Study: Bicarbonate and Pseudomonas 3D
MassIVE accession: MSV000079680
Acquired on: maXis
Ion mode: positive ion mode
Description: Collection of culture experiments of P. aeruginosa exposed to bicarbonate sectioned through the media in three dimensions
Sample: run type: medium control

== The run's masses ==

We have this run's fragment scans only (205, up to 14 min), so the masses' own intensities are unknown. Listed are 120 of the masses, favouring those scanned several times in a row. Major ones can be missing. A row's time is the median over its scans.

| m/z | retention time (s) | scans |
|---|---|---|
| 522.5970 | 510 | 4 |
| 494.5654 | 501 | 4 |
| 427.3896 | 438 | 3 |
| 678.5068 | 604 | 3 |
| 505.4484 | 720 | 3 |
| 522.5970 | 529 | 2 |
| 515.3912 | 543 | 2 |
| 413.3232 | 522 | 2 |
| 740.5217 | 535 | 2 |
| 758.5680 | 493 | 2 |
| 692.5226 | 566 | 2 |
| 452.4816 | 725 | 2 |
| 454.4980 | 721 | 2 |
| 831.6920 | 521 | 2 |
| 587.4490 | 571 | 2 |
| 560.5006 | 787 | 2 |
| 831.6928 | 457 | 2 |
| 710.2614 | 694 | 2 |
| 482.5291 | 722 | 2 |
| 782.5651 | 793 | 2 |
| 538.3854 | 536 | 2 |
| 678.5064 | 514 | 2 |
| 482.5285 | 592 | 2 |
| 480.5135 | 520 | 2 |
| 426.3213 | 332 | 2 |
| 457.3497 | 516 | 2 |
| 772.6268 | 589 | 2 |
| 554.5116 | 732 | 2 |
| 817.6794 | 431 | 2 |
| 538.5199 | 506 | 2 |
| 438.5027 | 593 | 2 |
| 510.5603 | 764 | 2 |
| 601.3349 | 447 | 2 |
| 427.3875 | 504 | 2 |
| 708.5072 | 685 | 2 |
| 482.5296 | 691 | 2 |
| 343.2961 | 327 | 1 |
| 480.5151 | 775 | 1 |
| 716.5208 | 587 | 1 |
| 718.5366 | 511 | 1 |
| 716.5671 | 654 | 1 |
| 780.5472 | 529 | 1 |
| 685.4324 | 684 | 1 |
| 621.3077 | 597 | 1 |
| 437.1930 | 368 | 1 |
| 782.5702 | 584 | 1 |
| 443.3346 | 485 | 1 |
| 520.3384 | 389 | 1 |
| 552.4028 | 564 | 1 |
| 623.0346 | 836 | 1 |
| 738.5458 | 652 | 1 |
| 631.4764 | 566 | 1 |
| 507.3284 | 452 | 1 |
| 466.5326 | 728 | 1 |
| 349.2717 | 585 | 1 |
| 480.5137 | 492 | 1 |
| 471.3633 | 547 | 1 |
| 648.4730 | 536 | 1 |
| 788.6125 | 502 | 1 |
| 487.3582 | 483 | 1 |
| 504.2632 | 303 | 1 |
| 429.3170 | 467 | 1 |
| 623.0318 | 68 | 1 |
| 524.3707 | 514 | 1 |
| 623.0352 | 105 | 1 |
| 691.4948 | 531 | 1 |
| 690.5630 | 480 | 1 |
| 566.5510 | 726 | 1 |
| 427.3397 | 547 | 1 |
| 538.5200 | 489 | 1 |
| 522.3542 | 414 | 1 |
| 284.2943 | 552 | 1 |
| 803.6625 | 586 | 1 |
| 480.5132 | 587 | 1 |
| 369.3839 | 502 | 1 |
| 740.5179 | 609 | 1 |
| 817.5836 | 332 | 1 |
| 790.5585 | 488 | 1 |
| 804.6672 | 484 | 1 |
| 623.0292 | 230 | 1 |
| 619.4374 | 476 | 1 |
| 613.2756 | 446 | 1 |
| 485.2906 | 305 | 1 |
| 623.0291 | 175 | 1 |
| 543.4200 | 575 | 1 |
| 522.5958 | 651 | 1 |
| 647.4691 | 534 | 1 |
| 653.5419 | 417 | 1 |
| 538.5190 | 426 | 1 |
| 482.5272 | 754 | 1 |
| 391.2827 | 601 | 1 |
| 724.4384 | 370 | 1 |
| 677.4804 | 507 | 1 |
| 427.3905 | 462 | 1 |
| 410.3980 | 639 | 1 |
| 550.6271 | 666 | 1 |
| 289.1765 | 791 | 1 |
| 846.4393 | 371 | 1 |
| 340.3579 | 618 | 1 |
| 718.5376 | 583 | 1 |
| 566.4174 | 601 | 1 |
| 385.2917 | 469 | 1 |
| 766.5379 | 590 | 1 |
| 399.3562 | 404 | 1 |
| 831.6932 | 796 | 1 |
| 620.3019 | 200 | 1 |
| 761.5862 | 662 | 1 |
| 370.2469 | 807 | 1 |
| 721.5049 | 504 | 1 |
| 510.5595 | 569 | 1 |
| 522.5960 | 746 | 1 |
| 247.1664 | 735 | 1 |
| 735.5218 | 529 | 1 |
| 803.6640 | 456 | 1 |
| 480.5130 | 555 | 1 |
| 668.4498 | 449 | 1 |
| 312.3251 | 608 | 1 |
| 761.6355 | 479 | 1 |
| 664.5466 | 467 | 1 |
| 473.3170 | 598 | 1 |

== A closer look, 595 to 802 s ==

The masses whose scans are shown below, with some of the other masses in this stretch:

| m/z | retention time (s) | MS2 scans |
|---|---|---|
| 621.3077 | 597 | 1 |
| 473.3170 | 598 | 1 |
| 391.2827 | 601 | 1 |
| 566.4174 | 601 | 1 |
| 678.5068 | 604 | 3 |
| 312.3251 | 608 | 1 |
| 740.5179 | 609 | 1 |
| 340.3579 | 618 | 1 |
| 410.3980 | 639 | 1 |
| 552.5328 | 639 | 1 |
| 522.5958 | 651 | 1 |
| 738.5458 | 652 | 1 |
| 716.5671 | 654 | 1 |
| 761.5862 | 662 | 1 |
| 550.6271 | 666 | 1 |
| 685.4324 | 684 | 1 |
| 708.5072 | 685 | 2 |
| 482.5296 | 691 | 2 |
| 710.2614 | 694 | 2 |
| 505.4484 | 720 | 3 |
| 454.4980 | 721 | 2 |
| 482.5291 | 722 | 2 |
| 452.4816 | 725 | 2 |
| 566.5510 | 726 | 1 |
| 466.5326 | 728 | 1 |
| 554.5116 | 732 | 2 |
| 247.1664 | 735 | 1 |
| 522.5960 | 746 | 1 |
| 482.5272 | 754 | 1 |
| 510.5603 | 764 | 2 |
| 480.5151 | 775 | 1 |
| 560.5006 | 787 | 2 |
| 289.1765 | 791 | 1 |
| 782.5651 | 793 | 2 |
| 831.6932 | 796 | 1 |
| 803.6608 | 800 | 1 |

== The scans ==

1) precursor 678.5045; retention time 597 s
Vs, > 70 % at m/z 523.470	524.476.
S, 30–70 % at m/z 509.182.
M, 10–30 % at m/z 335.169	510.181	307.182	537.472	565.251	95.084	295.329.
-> Tentative composition C36H73NO8P+.

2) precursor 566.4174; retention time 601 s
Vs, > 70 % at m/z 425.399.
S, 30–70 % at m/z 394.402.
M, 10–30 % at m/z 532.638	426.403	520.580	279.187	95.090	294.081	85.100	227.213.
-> [M+H]+ of LPE 24:0, C29H60NO7P (rule-based lipid annotation).
Peak formulas, by exact mass:
- m/z 85.100 C6H13+
- m/z 394.402 C26H52NO+ loss of C3H9O6P
- m/z 425.399 C27H53O3+ loss of C2H8NO4P

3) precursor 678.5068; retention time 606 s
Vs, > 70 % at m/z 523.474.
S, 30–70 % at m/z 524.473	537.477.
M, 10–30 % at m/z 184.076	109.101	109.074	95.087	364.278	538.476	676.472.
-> Likely the lipid PE 31:0 (C36H72NO8P, [M+H]+). (p = 0.81).
Peak formulas, by exact mass:
- m/z 95.087 C7H11+
- m/z 109.101 C8H13+
- m/z 184.076 C12H10NO+
- m/z 523.474 C33H63O4+ loss of C3H10NO4P

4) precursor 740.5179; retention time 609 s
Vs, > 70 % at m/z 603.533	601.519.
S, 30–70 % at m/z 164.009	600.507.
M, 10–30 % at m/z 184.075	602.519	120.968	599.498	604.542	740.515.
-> Tentative composition C41H75NO8P+. (p = 0.57).
Peak formulas, by exact mass:
- m/z 120.968 C2H2O4P+
- m/z 164.009 C4H7NO4P+
- m/z 184.075 C12H10NO+
- m/z 599.498 C39H67O4+ loss of C2H8NO4P
- m/z 600.507 C35H71NO4P+ loss of C6H4O4
- m/z 601.519 C39H69O4+ loss of C2H6NO4P
- m/z 603.533 C39H71O4+ loss of C2H4NO4P
- m/z 740.515 C41H75NO8P+ (precursor)

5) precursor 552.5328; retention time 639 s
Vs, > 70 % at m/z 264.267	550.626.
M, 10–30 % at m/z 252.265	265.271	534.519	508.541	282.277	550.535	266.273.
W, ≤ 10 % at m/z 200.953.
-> Level 3: Cer 18:1;O2/17:0 | C35H69NO3 | [M+H]+.
Peak formulas, by exact mass:
- m/z 264.267 C18H34N+
- m/z 282.277 C18H36NO+
- m/z 508.541 C34H70NO+ loss of CO2

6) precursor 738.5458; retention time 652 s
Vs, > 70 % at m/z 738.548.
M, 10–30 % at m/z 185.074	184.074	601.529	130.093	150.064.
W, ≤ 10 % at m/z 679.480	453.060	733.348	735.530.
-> [M+H]+ of PC O-34:5, C42H76NO7P (rule-based lipid annotation).
Peak formulas, by exact mass:
- m/z 601.529 C36H74O4P+ loss of C6H3NO3
- m/z 738.548 C42H77NO7P+ (precursor)

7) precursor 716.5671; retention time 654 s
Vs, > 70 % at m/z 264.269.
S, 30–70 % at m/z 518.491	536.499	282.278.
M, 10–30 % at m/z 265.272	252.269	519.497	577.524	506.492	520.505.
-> Tentatively the lipid HexCer 34:1;O3 (C40H77NO9, [M+H]+). (p = 0.69).
Peak formulas, by exact mass:
- m/z 252.269 C17H34N+
- m/z 264.269 C18H34N+
- m/z 282.278 C18H36NO+
- m/z 506.492 C33H64NO2+
- m/z 518.491 C34H64NO2+ loss of C6H14O7
- m/z 520.505 C34H66NO2+ loss of C6H12O7
- m/z 536.499 C38H64O+•

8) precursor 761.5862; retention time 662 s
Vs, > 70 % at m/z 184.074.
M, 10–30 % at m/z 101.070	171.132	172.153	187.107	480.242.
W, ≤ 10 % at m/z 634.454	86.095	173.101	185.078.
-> By mass alone: 101.070 C4H9N2O+, 86.095 C5H12N+.

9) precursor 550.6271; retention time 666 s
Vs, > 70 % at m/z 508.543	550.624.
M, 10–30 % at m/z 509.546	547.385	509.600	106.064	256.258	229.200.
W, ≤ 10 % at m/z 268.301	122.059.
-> Tentative composition C38H80N+. A better scan would help confirm this. Much of the strong signal is not assigned to this ion.

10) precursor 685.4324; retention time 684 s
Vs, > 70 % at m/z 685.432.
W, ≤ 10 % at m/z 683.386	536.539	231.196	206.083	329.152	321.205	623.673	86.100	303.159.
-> Tentative composition C42H63NaO4P+. This ion alone may not settle the call.

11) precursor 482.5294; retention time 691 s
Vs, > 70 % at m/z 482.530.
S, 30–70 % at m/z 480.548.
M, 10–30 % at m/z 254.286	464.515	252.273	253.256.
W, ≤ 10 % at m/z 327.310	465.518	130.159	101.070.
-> By mass alone: 130.159 C8H20N+, 101.070 C4H9N2O+.

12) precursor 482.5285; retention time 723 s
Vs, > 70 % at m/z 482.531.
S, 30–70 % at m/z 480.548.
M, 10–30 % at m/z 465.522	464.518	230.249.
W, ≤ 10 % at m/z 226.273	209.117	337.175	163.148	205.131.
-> Precursor loses H2O to 464.518. By mass alone: 163.148 C12H19+.

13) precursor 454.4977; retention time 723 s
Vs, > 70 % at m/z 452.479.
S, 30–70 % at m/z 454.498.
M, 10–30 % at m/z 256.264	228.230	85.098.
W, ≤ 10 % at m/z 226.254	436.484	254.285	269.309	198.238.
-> Tentative composition C30H64NO+.

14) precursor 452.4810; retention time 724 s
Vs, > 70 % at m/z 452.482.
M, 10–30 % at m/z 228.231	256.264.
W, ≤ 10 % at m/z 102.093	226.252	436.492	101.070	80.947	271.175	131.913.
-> Tentative composition C30H62NO+. A better scan would help confirm this.

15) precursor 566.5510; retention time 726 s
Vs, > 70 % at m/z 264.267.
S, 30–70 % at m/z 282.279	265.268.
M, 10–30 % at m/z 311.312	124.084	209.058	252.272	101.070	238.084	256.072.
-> ceramide; Cer 18:1;O2/18:0; C36H71NO3; [M+H]+.
Peak formulas, by exact mass:
- m/z 264.267 C18H34N+
- m/z 282.279 C18H36NO+

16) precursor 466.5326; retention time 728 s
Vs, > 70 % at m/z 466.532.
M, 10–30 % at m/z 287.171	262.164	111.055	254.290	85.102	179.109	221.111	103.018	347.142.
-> Tentative composition C32H68N+. A better scan would help confirm this.

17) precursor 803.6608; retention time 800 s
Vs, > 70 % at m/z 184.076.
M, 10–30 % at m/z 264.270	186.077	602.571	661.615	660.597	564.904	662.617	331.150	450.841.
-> Tentative composition C45H92N2O7P+. A better scan would help confirm this.

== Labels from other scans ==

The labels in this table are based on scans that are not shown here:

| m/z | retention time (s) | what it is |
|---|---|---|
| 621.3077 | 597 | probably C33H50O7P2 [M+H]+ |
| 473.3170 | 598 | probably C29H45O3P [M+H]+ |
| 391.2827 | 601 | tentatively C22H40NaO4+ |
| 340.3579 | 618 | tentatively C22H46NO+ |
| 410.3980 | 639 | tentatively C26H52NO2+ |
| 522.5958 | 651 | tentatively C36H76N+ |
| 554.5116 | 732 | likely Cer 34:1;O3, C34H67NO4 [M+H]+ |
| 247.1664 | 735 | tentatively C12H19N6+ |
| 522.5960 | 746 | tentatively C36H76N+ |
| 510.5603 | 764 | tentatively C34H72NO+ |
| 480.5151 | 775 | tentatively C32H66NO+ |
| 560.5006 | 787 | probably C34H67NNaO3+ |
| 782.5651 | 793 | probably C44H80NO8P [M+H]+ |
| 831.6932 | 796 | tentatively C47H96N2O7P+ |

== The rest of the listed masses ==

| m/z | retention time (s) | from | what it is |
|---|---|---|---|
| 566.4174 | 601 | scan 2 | LPE 24:0, C29H60NO7P [M+H]+ |
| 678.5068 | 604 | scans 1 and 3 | likely PE 31:0, C36H72NO8P [M+H]+ |
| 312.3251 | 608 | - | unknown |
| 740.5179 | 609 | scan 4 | tentatively C41H75NO8P+ |
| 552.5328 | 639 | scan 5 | Cer 18:1;O2/17:0, C35H69NO3 [M+H]+ |
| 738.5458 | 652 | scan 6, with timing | PC O-34:5, C42H76NO7P [M+H]+, though it may just be [M+Na]+ of the molecule that gives 716.5671 (tentatively HexCer 34:1;O3) |
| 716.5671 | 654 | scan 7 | tentatively HexCer 34:1;O3, C40H77NO9 [M+H]+ |
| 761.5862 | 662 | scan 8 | unknown |
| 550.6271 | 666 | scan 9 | tentatively C38H80N+ (the spectrum may be mixed) |
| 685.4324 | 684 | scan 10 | tentatively C42H63NaO4P+ |
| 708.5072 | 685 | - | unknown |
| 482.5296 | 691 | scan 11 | unknown |
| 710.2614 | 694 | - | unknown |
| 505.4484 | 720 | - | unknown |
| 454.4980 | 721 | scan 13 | tentatively C30H64NO+ |
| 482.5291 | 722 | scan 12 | unknown |
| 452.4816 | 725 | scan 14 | tentatively C30H62NO+ |
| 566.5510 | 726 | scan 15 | Cer 18:1;O2/18:0, C36H71NO3 [M+H]+ |
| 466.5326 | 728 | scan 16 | tentatively C32H68N+ |
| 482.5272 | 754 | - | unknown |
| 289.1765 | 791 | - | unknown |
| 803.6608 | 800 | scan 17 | tentatively C45H92N2O7P+ |